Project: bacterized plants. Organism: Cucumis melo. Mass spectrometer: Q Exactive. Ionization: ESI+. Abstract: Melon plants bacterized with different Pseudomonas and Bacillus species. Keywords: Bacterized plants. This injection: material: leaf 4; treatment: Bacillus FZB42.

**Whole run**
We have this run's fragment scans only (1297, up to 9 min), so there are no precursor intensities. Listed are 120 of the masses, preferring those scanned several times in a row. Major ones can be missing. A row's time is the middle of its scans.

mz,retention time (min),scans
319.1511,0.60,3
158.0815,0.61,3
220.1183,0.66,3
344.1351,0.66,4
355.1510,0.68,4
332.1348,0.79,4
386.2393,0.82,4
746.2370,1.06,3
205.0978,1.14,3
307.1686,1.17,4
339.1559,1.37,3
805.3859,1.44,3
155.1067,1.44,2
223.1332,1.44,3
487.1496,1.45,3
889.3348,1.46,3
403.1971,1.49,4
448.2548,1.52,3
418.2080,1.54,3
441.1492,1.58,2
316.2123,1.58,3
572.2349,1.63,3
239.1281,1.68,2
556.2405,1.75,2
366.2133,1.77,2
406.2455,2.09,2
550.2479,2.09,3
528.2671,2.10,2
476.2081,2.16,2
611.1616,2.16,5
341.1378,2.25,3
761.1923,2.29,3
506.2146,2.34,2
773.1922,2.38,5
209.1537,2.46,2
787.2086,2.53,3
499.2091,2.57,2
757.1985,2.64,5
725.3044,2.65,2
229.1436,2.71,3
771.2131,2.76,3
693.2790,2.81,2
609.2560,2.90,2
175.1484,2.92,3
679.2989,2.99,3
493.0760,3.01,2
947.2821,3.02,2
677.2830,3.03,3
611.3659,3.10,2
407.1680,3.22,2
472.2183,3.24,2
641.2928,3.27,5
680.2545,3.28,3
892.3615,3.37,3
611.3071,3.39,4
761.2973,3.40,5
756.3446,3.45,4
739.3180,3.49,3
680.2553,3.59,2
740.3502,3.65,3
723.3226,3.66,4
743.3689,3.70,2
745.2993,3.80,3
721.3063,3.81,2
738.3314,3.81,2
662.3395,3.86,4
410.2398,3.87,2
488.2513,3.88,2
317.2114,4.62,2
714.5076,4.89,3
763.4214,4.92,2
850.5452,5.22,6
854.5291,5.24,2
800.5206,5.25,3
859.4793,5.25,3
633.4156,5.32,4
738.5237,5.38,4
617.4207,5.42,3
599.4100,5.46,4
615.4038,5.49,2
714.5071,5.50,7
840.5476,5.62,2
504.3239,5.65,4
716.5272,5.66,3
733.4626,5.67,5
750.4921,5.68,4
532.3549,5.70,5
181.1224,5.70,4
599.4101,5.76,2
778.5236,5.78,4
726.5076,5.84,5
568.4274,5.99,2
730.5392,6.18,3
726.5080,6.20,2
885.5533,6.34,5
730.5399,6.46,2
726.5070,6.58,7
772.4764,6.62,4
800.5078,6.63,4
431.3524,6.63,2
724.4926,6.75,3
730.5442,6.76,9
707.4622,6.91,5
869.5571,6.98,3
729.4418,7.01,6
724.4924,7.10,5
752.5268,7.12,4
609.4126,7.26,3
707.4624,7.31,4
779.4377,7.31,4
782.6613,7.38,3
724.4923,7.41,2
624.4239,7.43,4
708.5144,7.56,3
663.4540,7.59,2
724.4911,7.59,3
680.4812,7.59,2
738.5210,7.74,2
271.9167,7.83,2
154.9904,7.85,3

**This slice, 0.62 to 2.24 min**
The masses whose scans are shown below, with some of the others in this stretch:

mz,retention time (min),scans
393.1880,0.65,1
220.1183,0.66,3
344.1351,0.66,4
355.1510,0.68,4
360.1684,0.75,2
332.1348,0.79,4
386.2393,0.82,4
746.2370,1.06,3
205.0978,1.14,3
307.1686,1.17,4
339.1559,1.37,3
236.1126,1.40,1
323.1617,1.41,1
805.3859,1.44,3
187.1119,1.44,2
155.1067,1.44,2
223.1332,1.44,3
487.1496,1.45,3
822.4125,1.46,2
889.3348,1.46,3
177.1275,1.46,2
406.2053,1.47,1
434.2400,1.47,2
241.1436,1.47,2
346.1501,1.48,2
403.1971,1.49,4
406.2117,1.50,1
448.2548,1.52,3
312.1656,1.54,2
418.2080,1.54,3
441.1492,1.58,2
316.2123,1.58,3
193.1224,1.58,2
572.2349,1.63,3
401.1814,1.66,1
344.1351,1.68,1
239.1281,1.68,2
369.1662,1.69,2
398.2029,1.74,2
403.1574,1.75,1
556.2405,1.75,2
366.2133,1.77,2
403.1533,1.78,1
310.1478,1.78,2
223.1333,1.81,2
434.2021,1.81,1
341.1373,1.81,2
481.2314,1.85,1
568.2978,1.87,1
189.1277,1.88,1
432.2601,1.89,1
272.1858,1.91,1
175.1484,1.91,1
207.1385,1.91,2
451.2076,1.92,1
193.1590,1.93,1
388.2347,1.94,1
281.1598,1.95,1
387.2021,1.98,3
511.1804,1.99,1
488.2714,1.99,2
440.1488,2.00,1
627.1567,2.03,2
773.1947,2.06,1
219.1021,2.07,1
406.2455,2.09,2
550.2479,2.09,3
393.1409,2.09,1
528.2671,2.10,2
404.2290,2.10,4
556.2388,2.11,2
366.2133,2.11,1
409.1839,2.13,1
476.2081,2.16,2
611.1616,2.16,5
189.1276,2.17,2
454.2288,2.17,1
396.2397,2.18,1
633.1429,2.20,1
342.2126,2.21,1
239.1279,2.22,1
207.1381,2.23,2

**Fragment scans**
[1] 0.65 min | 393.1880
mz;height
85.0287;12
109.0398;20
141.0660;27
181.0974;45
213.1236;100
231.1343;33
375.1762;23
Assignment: Best ion formula, uncertain: C16H29N2O9+.
Peaks: 85.0287 = C4H5O2+; 109.0398 = C5H5N2O+; 141.0660 = C6H9N2O2+; 181.0974 = C9H13N2O2+; 213.1236 = C10H17N2O3+; 231.1343 = C10H19N2O4+; 375.1762 = C16H27N2O8+

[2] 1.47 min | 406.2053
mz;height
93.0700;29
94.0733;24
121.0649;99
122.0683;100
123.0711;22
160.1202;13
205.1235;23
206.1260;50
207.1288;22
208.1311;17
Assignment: Low-mass fragments fit 93.0700 C7H9+. Formula: undetermined. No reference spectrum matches.

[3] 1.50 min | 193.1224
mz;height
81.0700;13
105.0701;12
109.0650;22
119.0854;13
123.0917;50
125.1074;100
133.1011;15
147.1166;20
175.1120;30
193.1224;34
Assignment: The ion is C12H17O2+. Possibly formed in the source.

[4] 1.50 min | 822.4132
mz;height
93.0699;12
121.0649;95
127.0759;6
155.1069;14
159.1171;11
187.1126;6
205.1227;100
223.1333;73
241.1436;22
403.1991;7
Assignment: Low-mass fragments fit 159.1171 C12H15+, 127.0759 C7H11O2+, 93.0699 C7H9+. Formula: undetermined. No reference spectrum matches.

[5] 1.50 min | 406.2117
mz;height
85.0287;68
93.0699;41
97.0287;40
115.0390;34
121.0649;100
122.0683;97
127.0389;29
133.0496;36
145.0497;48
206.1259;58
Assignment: Low-mass fragments fit 115.0390 C5H7O3+, 97.0287 C5H5O2+, 93.0699 C7H9+, 85.0287 C4H5O2+. Formula: undetermined. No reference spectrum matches.

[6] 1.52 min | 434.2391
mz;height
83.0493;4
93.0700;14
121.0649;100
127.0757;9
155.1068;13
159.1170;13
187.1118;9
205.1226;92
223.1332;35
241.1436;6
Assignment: Tentative formulas, best first: C20H36NO9+, score 0.56. Top candidate: [M+NH4]+ of C20H32O9. Under C20H36NO9+: assigned ions: 241.1436 C13H21O4+, 223.1332 C13H19O3+, 205.1226 C13H17O2+, 187.1118 C13H15O+, 159.1170 C12H15+, 155.1068 C9H15O2+, 127.0757 C7H11O2+, 121.0649 C8H9O+, 93.0700 C7H9+, 83.0493 C5H7O+. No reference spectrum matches.

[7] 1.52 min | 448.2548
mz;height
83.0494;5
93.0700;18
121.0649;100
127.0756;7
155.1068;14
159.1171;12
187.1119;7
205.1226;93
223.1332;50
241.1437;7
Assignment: Best ion formula, uncertain: C21H38NO9+.
Peaks: 83.0494 = C5H7O+; 93.0700 = C7H9+; 121.0649 = C8H9O+; 127.0756 = C7H11O2+; 155.1068 = C9H15O2+; 159.1171 = C12H15+; 187.1119 = C13H15O+; 205.1226 = C13H17O2+; 223.1332 = C13H19O3+; 241.1437 = C13H21O4+

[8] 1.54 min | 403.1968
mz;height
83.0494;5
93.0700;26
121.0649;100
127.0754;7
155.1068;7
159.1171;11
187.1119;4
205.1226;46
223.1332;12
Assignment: Ion C19H31O9+, likely [M+H]+ of C19H30O9; structure open.
Peaks: 83.0494 = C5H7O+; 93.0700 = C7H9+; 121.0649 = C8H9O+; 127.0754 = C7H11O2+; 155.1068 = C9H15O2+; 159.1171 = C12H15+; 187.1119 = C13H15O+; 205.1226 = C13H17O2+; 223.1332 = C13H19O3+

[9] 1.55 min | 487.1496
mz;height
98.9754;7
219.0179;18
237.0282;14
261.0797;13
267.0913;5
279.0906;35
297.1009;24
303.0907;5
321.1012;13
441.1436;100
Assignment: Precursor loses CH2O2 to 441.1436. Tentative formulas, best first: C18H33O11P2+, score 0.21. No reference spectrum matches.

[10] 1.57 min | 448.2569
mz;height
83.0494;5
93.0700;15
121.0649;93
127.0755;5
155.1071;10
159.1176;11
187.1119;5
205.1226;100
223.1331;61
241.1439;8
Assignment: Best ion formula, uncertain: C21H38NO9+.
Peaks: 83.0494 = C5H7O+; 93.0700 = C7H9+; 121.0649 = C8H9O+; 127.0755 = C7H11O2+; 155.1071 = C9H15O2+; 159.1176 = C12H15+; 187.1119 = C13H15O+; 205.1226 = C13H17O2+; 223.1331 = C13H19O3+; 241.1439 = C13H21O4+

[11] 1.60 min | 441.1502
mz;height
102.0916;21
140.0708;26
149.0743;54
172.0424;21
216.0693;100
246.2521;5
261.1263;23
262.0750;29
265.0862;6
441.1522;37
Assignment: Tentative formulas, best first: C23H25N2O5S+, score 0.09. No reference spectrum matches.

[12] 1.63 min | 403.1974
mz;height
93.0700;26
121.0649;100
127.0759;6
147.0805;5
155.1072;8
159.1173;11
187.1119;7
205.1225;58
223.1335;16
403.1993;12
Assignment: Ion C19H31O9+, likely [M+H]+ of C19H30O9; structure open.
Peaks: 93.0700 = C7H9+; 121.0649 = C8H9O+; 127.0759 = C7H11O2+; 147.0805 = C10H11O+; 155.1072 = C9H15O2+; 159.1173 = C12H15+; 187.1119 = C13H15O+; 205.1225 = C13H17O2+; 223.1335 = C13H19O3+; 403.1993 = C19H31O9+ precursor

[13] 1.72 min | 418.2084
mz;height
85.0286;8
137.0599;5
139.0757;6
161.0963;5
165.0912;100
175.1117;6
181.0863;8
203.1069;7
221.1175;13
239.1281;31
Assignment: Ion C19H32NO9+, likely [M+NH4]+ of C19H28O9; structure open.
Peaks: 85.0286 = C4H5O2+; 137.0599 = C8H9O2+; 139.0757 = C8H11O2+; 161.0963 = C11H13O+; 165.0912 = C10H13O2+; 175.1117 = C12H15O+; 181.0863 = C10H13O3+; 203.1069 = C13H15O2+; 221.1175 = C13H17O3+; 239.1281 = C13H19O4+

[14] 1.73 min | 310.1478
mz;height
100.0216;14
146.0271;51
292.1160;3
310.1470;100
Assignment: Best ion formula, uncertain: C15H21N2O5+. The selected precursor is its M+1 isotope peak.

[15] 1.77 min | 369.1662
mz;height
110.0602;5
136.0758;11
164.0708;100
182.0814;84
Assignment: Best ion formula, uncertain: C17H25N2O7+. Another ion of the same compound would help confirm this.
Peaks: 110.0602 = C6H8NO+; 136.0758 = C8H10NO+; 164.0708 = C9H10NO2+; 182.0814 = C9H12NO3+

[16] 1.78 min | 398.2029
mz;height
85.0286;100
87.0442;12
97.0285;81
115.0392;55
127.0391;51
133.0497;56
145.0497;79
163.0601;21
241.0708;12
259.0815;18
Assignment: Tentatively C=C(C)CCOC1OC(COC2OCC(O)C(O)C2O)C(O)C(O)C1O or a related isomer (C16H28O10, [M+NH4]+).
Peaks: 85.0286 = C4H5O2+; 87.0442 = C4H7O2+; 97.0285 = C5H5O2+; 115.0392 = C5H7O3+; 127.0391 = C6H7O3+; 133.0497 = C5H9O4+; 145.0497 = C6H9O4+; 163.0601 = C6H11O5+
Structure candidates for C16H28O10 [M+NH4]+, most likely first: C=C(C)CCOC1OC(COC2OCC(O)C(O)C2O)C(O)C(O)C1O (8%); C=C(C)CCOC1OC(COC2OC(CO)C(O)C2O)C(O)C(O)C1O (5%); CCC=CCOC1OC(COC2OCC(O)C(O)C2O)C(O)C(O)C1O (5%); none of these (82%)

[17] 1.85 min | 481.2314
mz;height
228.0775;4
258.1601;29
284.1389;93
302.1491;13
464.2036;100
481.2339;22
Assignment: Precursor loses NH3 to 464.2036. Tentative formulas, best first: C25H34N2NaO6+, score 0.51; C22H33N4O8+, score 0.30; C25H32F3N2O4+, score 0.10. Top candidate: [M+Na]+ of C25H34N2O6. Under C25H34N2NaO6+: fragments: 464.2036 C25H31NNaO6+, 228.0775 C15H11NNa+. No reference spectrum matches.

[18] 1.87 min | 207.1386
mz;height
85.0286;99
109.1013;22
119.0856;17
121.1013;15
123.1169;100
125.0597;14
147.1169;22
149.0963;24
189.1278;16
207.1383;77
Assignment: The ion is C13H19O2+.
Peaks: 85.0286 = C4H5O2+; 109.1013 = C8H13+; 119.0856 = C9H11+; 121.1013 = C9H13+; 123.1169 = C9H15+; 125.0597 = C7H9O2+; 147.1169 = C11H15+; 149.0963 = C10H13O+; 189.1278 = C13H17O+; 207.1383 = C13H19O2+ precursor

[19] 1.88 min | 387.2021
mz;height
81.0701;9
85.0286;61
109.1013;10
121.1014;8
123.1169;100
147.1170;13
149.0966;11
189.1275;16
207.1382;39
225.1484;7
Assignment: Ion C19H31O8+, likely [M+H]+ of C19H30O8; structure open.
Peaks: 81.0701 = C6H9+; 85.0286 = C4H5O2+; 109.1013 = C8H13+; 121.1014 = C9H13+; 123.1169 = C9H15+; 147.1170 = C11H15+; 149.0966 = C10H13O+; 189.1275 = C13H17O+; 207.1382 = C13H19O2+; 225.1484 = C13H21O3+
Structure candidates for C19H30O8 [M+H]+, most likely first: CC(=O)C=C(O)C1=C(C)CC(OC2OC(CO)C(O)C(O)C2O)CC1(C)C (32%); CC(=O)C=CC12OC1(C)CC(OC1OC(CO)C(O)C(O)C1O)CC2(C)C (11%); Citroside A, CC(=O)C=C=C1C(C)(C)CC(O)CC1(C)OC1OC(CO)C(O)C(O)C1O (4%); none of these (53%)

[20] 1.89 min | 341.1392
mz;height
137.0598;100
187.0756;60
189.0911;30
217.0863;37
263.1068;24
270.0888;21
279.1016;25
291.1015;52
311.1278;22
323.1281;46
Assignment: The ion is C20H21O5+.
Peaks: 137.0598 = C8H9O2+; 187.0756 = C12H11O2+; 189.0911 = C12H13O2+; 217.0863 = C13H13O3+; 263.1068 = C18H15O2+; 270.0888 = C16H14O4+•; 279.1016 = C18H15O3+; 291.1015 = C19H15O3+; 311.1278 = C19H19O4+; 323.1281 = C20H19O4+

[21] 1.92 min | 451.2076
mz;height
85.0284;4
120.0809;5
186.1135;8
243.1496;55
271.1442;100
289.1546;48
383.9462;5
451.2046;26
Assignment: Ion C22H31N2O8+, likely [M+H]+ of C22H30N2O8; structure open.
Peaks: 85.0284 = C4H5O2+; 120.0809 = C8H10N+; 186.1135 = C9H16NO3+; 243.1496 = C15H19N2O+; 271.1442 = C16H19N2O2+; 289.1546 = C16H21N2O3+; 451.2046 = C22H31N2O8+ precursor

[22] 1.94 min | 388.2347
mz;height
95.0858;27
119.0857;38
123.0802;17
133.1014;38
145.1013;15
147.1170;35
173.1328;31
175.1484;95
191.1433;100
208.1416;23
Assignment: Low-mass fragments fit 173.1328 C13H17+, 147.1170 C11H15+, 145.1013 C11H13+, 133.1014 C10H13+, 119.0857 C9H11+, 95.0858 C7H11+. Tentative formulas, best first: C19H34NO7+, score 0.23. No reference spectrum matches.

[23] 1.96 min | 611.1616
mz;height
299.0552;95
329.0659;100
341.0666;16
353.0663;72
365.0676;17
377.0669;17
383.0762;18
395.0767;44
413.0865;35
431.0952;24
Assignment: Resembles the [M+H]+ spectrum of Neomangiferin (O=c1c2cc(OC3OC(CO)C(O)C(O)C3O)c(O)cc2oc2cc(O)c(C3OC(CO)C(O)C(O)C3O)c(O)c12, m/z 585.1450); the precursor differs by +C2H2. So [M+H]+ of C27H30O16. Likely change: C2H2 more (two carbons and a double bond). Treat the relationship as a lead only.
Peaks: 299.0552 = C16H11O6+; 329.0659 = C17H13O7+; 341.0666 = C18H13O7+; 353.0663 = C19H13O7+; 383.0762 = C20H15O8+; 413.0865 = C21H17O9+; 431.0952 = C21H19O10+

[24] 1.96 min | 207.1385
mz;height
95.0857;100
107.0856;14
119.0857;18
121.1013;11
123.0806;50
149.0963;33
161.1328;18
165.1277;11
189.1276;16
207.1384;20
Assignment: The ion is C13H19O2+.
Peaks: 95.0857 = C7H11+; 107.0856 = C8H11+; 119.0857 = C9H11+; 121.1013 = C9H13+; 123.0806 = C8H11O+; 149.0963 = C10H13O+; 161.1328 = C12H17+; 165.1277 = C11H17O+; 189.1276 = C13H17O+; 207.1384 = C13H19O2+ precursor

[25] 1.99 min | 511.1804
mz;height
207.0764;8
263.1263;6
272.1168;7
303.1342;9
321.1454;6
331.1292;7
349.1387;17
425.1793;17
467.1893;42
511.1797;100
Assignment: Ion C22H32NaO12+, likely [M+Na]+ of C22H32O12; structure open. This scan alone may not settle the call.
Peaks: 263.1263 = C13H20NaO4+; 425.1793 = C19H30NaO9+; 467.1893 = C21H32NaO10+; 511.1797 = C22H32NaO12+ precursor

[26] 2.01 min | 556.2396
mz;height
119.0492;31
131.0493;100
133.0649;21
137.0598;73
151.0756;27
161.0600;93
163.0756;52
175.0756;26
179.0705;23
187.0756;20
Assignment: Tentatively COc1cc(C(OC2OC(CO)C(O)C(O)C2O)C(CO)Oc2ccc(C=CCO)cc2OC)ccc1O or a related isomer (C26H34O12, [M+NH4]+).
Peaks: 119.0492 = C8H7O+; 131.0493 = C9H7O+; 133.0649 = C9H9O+; 137.0598 = C8H9O2+; 151.0756 = C9H11O2+; 161.0600 = C10H9O2+; 163.0756 = C10H11O2+; 175.0756 = C11H11O2+; 179.0705 = C10H11O3+; 187.0756 = C12H11O2+

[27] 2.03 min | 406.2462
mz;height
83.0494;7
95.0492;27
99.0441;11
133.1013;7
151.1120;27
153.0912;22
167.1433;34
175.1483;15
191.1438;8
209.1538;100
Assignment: Ion C19H36NO8+, likely [M+NH4]+ of C19H32O8; structure open.
Peaks: 83.0494 = C5H7O+; 95.0492 = C6H7O+; 99.0441 = C5H7O2+; 133.1013 = C10H13+; 151.1120 = C10H15O+; 153.0912 = C9H13O2+; 167.1433 = C11H19O+; 175.1483 = C13H19+; 191.1438 = C13H19O+; 209.1538 = C13H21O2+

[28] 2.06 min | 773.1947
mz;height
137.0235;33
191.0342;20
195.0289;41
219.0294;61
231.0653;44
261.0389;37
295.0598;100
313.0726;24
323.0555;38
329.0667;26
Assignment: Ion C36H37O19+, likely [M+H]+ of C36H36O19; structure open.
Peaks: 137.0235 = C7H5O3+; 191.0342 = C10H7O4+; 195.0289 = C9H7O5+; 219.0294 = C11H7O5+; 231.0653 = C13H11O4+; 261.0389 = C13H9O6+; 295.0598 = C17H11O5+; 313.0726 = C17H13O6+; 323.0555 = C18H11O6+; 329.0667 = C17H13O7+

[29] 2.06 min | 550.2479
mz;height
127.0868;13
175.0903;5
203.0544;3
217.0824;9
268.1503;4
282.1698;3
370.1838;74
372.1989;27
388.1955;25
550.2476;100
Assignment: Ion C22H41NNaO13+, likely [M+Na]+ of C22H41NO13; structure open. This scan alone may not settle the call.
Peaks: 203.0544 = C8H11O6+; 282.1698 = C15H24NO4+; 370.1838 = C16H29NNaO7+; 372.1989 = C16H31NNaO7+; 388.1955 = C16H31NNaO8+; 550.2476 = C22H41NNaO13+ precursor

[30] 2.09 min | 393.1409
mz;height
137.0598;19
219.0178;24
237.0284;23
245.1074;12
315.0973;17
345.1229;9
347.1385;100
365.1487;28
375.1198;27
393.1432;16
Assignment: Tentative formulas, best first: C20H20F3N2O3+, score 0.24. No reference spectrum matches.

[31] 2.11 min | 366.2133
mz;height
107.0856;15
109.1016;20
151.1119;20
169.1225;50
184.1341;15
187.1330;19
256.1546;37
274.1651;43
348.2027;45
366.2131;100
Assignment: Ion C16H32NO8+, likely [M+H]+ of C16H31NO8; structure open.
Peaks: 107.0856 = C8H11+; 109.1016 = C8H13+; 151.1119 = C10H15O+; 169.1225 = C10H17O2+; 184.1341 = C10H18NO2+; 187.1330 = C10H19O3+; 256.1546 = C13H22NO4+; 274.1651 = C13H24NO5+; 348.2027 = C16H30NO7+; 366.2131 = C16H32NO8+ precursor

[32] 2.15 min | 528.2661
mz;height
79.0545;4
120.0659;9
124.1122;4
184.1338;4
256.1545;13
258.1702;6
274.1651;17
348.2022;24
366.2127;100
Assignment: Appears at about the same time as scan 29, and the two masses fit one molecule, C22H41NO13, as [M+Na]+ there and [M+H]+ here. So this ion is probably C22H42NO13+.
Peaks: 79.0545 = C6H7+; 120.0659 = C4H10NO3+; 124.1122 = C8H14N+; 184.1338 = C10H18NO2+; 256.1545 = C13H22NO4+; 258.1702 = C13H24NO4+; 274.1651 = C13H24NO5+; 348.2022 = C16H30NO7+; 366.2127 = C16H32NO8+

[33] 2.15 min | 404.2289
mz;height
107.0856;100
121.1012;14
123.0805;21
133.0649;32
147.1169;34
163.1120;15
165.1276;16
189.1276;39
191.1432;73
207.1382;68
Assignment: Ion C19H34NO8+, likely [M+NH4]+ of C19H30O8; structure open.
Peaks: 107.0856 = C8H11+; 121.1012 = C9H13+; 123.0805 = C8H11O+; 133.0649 = C9H9O+; 147.1169 = C11H15+; 163.1120 = C11H15O+; 165.1276 = C11H17O+; 189.1276 = C13H17O+; 191.1432 = C13H19O+; 207.1382 = C13H19O2+

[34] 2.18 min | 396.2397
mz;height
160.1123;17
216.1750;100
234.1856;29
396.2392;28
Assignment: Precursor loses C6H10O5 to 234.1856, C6H12O6 to 216.1750. Tentative formulas, best first: C21H34NO6+, score 0.60. Under C21H34NO6+: peaks explained: 234.1856 C15H24NO+, 216.1750 C15H22N+, 160.1123 C11H14N+. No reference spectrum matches.

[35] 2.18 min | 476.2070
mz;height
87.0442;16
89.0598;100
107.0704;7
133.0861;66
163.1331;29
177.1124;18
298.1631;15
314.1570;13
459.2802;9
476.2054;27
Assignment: Low-mass fragments fit 163.1331 C8H19O3+, 107.0704 C4H11O3+, 89.0598 C4H9O2+, 87.0442 C4H7O2+. Possible markers: 89.0598 (polyethylene glycol unit). Tentative formulas, best first: C20H34N3O8S+, score 0.15. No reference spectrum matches.

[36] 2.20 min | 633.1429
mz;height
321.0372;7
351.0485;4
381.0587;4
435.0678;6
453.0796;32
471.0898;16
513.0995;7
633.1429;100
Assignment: This mass peaks at the same time as that of scan 23, and together they fit one molecule, C27H30O16, as [M+H]+ there and [M+Na]+ here. Tentatively Lutonarin, O=c1cc(-c2ccc(O)c(O)c2)oc2cc(OC3OC(CO)C(O)C(O)C3O)c(C3OC(CO)C(O)C(O)C3O)c(O)c12 or a related isomer (C27H30O16, [M+Na]+).
Peaks: 321.0372 = C16H10NaO6+; 435.0678 = C21H16NaO9+; 453.0796 = C21H18NaO10+; 471.0898 = C21H20NaO11+; 513.0995 = C23H22NaO12+; 633.1429 = C27H30NaO16+ precursor
Structure candidates for C27H30O16 [M+Na]+, most likely first: Lutonarin, O=c1cc(-c2ccc(O)c(O)c2)oc2cc(OC3OC(CO)C(O)C(O)C3O)c(C3OC(CO)C(O)C(O)C3O)c(O)c12 (20%); Meloside L, O=c1cc(-c2ccc(O)c(O)c2)oc2cc(O)c(C3OC(CO)C(O)C(O)C3OC3OC(CO)C(O)C(O)C3O)c(O)c12 (6%); 2''-O-Galactopyranosylorientin, O=c1cc(-c2ccc(O)c(O)c2)oc2c(C3OC(CO)C(O)C(O)C3OC3OC(CO)C(O)C(O)C3O)c(O)cc(O)c12 (4%); none of these (70%)

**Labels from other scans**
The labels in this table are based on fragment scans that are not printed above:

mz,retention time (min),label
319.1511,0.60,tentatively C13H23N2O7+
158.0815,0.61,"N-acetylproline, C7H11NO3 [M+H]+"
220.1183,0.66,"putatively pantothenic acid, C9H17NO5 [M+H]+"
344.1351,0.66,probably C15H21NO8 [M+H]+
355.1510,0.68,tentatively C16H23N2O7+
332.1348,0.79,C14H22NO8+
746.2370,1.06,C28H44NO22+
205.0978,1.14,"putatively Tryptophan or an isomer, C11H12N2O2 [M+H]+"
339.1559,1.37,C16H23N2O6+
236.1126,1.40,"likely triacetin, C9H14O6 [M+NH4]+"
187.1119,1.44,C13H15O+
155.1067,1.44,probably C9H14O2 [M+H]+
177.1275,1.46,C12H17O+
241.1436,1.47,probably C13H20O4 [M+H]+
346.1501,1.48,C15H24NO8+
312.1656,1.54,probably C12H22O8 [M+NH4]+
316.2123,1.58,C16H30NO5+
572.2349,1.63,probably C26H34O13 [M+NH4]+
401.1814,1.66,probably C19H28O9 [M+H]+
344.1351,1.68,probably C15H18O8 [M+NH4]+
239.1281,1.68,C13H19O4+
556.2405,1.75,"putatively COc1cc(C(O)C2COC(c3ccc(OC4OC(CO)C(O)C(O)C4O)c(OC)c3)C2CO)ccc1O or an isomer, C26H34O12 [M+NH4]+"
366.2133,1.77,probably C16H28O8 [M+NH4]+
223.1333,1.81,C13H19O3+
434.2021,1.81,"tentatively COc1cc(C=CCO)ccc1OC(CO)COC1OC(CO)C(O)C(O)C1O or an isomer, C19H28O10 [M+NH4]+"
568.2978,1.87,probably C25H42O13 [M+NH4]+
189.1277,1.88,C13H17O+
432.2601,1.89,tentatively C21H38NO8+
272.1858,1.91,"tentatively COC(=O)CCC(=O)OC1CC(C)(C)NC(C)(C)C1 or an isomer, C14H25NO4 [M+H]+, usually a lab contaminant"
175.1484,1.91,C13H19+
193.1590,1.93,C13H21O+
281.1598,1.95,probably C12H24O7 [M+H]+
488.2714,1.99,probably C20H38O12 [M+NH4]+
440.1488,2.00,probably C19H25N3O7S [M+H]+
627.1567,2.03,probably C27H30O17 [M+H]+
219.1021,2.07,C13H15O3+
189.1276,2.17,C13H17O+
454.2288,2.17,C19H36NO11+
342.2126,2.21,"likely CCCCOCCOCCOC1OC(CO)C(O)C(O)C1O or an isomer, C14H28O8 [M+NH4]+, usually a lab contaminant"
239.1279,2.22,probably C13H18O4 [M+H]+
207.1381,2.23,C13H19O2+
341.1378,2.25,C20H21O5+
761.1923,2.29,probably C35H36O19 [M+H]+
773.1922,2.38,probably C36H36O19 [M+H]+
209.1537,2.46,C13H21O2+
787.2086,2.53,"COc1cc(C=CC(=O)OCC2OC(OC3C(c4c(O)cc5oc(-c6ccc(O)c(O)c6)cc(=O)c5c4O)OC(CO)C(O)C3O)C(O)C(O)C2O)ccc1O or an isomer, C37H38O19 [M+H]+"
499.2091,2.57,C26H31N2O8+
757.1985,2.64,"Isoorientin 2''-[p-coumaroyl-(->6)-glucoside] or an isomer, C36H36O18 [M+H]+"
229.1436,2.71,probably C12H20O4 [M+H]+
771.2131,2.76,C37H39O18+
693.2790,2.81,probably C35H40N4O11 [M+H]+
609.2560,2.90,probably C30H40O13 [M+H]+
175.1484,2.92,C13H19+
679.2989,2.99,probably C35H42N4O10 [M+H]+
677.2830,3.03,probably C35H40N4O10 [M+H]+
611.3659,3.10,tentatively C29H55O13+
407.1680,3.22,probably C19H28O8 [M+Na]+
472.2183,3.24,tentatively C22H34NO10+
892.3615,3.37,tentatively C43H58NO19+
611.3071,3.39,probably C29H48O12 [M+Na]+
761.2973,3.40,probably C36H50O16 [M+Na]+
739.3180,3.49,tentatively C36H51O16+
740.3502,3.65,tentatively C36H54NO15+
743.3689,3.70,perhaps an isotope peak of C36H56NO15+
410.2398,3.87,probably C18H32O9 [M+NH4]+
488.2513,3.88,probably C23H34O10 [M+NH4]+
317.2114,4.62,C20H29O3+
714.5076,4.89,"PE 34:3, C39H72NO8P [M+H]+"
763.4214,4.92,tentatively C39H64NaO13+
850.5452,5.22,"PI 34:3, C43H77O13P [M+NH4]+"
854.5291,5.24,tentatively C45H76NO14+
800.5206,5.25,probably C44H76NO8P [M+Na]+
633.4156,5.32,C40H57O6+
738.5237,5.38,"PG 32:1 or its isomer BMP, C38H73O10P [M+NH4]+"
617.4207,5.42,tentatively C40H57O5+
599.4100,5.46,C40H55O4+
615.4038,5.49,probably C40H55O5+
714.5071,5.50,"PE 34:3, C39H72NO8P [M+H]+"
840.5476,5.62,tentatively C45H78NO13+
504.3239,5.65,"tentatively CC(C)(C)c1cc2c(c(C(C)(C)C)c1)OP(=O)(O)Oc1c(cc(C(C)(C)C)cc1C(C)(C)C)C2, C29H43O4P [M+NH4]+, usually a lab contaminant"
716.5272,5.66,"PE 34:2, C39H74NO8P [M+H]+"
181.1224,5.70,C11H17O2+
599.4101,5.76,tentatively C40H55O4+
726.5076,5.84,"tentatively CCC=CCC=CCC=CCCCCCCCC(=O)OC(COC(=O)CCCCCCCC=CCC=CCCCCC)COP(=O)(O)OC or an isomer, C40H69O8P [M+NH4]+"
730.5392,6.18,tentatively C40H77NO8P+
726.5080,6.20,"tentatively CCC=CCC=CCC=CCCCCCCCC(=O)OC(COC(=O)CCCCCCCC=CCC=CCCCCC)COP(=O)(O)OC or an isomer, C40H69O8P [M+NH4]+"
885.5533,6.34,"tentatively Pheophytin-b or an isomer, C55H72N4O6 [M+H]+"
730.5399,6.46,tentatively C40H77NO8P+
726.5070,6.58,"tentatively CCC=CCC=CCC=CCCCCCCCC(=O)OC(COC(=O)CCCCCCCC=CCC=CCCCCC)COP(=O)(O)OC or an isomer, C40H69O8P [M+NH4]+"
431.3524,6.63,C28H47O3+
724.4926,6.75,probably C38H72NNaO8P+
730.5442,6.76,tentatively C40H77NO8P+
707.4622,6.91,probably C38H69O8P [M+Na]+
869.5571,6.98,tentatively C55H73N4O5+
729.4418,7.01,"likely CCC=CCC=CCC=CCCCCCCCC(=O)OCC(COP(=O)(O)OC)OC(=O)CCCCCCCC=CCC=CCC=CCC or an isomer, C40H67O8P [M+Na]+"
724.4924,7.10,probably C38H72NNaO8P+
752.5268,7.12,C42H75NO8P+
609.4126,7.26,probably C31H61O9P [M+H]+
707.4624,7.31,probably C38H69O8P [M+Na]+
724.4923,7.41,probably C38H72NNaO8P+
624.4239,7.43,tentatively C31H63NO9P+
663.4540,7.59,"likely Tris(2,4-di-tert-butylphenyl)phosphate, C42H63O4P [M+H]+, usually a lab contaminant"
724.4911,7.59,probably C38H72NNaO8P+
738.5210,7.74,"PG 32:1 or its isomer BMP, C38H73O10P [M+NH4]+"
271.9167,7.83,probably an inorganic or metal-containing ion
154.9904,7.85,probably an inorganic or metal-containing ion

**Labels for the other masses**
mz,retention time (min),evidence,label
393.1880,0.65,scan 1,tentatively C16H29N2O9+
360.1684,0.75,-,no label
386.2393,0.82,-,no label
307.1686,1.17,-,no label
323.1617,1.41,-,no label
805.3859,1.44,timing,probably [2M+H]+ of the molecule that gives 403.1971 (C19H30O9)
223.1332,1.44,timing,probably [M+H-H2O]+ of the molecule that gives 241.1436 (C13H20O4)
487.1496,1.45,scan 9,no label
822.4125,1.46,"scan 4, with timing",probably [2M+NH4]+ of the molecule that gives 403.1971 (C19H30O9)
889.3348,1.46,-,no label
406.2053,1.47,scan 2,no label
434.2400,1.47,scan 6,no label
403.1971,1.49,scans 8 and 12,probably C19H30O9 [M+H]+
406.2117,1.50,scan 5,no label
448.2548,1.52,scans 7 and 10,tentatively C21H38NO9+
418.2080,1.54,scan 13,probably C19H28O9 [M+NH4]+
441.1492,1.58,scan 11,no label
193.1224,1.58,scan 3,probably C12H17O2+
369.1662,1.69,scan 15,tentatively C17H25N2O7+
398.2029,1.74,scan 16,"tentatively C=C(C)CCOC1OC(COC2OCC(O)C(O)C2O)C(O)C(O)C1O or an isomer, C16H28O10 [M+NH4]+"
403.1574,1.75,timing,probably [M+Na]+ of the molecule that gives 398.2029 (tentatively C=C(C)CCOC1OC(COC2OCC(O)C(O)C2O)C(O)C(O)C1O or an isomer)
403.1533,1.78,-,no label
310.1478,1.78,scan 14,perhaps an isotope peak of C15H21N2O5+
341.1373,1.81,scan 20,C20H21O5+
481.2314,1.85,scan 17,no label
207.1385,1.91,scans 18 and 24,C13H19O2+
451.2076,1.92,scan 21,probably C22H30N2O8 [M+H]+
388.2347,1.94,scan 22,no label
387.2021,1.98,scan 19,probably C19H30O8 [M+H]+
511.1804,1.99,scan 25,probably C22H32O12 [M+Na]+
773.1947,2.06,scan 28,probably C36H36O19 [M+H]+
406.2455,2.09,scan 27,probably C19H32O8 [M+NH4]+
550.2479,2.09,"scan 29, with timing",probably [M+Na]+ of the molecule that gives 528.2671 (C22H41NO13)
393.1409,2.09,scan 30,no label
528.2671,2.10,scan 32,probably C22H41NO13 [M+H]+
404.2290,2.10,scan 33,probably C19H30O8 [M+NH4]+
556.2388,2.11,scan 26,"tentatively COc1cc(C(OC2OC(CO)C(O)C(O)C2O)C(CO)Oc2ccc(C=CCO)cc2OC)ccc1O or an isomer, C26H34O12 [M+NH4]+"
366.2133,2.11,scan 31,probably C16H31NO8 [M+H]+
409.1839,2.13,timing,probably [M+Na]+ of the molecule that gives 404.2290 (C19H30O8)
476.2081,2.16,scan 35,no label
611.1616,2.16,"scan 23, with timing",probably [M+H]+ of the molecule that gives 633.1429 (tentatively Lutonarin or an isomer)
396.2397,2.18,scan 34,no label
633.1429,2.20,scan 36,"tentatively Lutonarin or an isomer, C27H30O16 [M+Na]+"
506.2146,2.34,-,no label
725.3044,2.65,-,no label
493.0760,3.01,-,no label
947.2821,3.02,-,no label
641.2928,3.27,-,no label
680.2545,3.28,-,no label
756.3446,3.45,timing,probably [M+NH4]+ of the molecule that gives 761.2973 (C36H50O16)
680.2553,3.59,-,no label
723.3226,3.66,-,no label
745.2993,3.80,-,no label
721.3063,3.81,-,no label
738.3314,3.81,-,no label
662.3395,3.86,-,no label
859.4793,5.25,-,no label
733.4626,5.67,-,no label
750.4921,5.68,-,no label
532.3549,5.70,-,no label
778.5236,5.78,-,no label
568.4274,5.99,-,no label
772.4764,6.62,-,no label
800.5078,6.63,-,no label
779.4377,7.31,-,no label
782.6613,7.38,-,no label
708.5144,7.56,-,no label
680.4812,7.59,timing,"probably [M+NH4]+ of the molecule that gives 663.4540 (likely Tris(2,4-di-tert-butylphenyl)phosphate), usually a lab contaminant"

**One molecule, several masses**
- At 1.47 min, 2 masses probably come from one molecule, C13H20O4: 241.1436 [M+H]+ and 223.1332 [M+H-H2O]+.
- At 1.49 min, 3 masses probably come from one molecule, C19H30O9: 403.1971 [M+H]+, 805.3859 [2M+H]+ and 822.4125 [2M+NH4]+.
- At 1.74 min, 2 masses probably come from one molecule, tentatively C=C(C)CCOC1OC(COC2OCC(O)C(O)C2O)C(O)C(O)C1O or an isomer (C16H28O10): 398.2029 [M+NH4]+ and 403.1574 [M+Na]+.
- At 2.10 min, 2 masses probably come from one molecule, C22H41NO13: 528.2671 [M+H]+ and 550.2479 [M+Na]+.
- At 2.10 min, 2 masses probably come from one molecule, C19H30O8: 404.2290 [M+NH4]+ and 409.1839 [M+Na]+.
- At 2.20 min, 2 masses probably come from one molecule, tentatively Lutonarin or an isomer (C27H30O16): 633.1429 [M+Na]+ and 611.1616 [M+H]+.
- At 3.40 min, 2 masses probably come from one molecule, C36H50O16: 761.2973 [M+Na]+ and 756.3446 [M+NH4]+.
- At 7.59 min, 2 masses probably come from one molecule, likely Tris(2,4-di-tert-butylphenyl)phosphate (C42H63O4P), usually a lab contaminant: 663.4540 [M+H]+ and 680.4812 [M+NH4]+.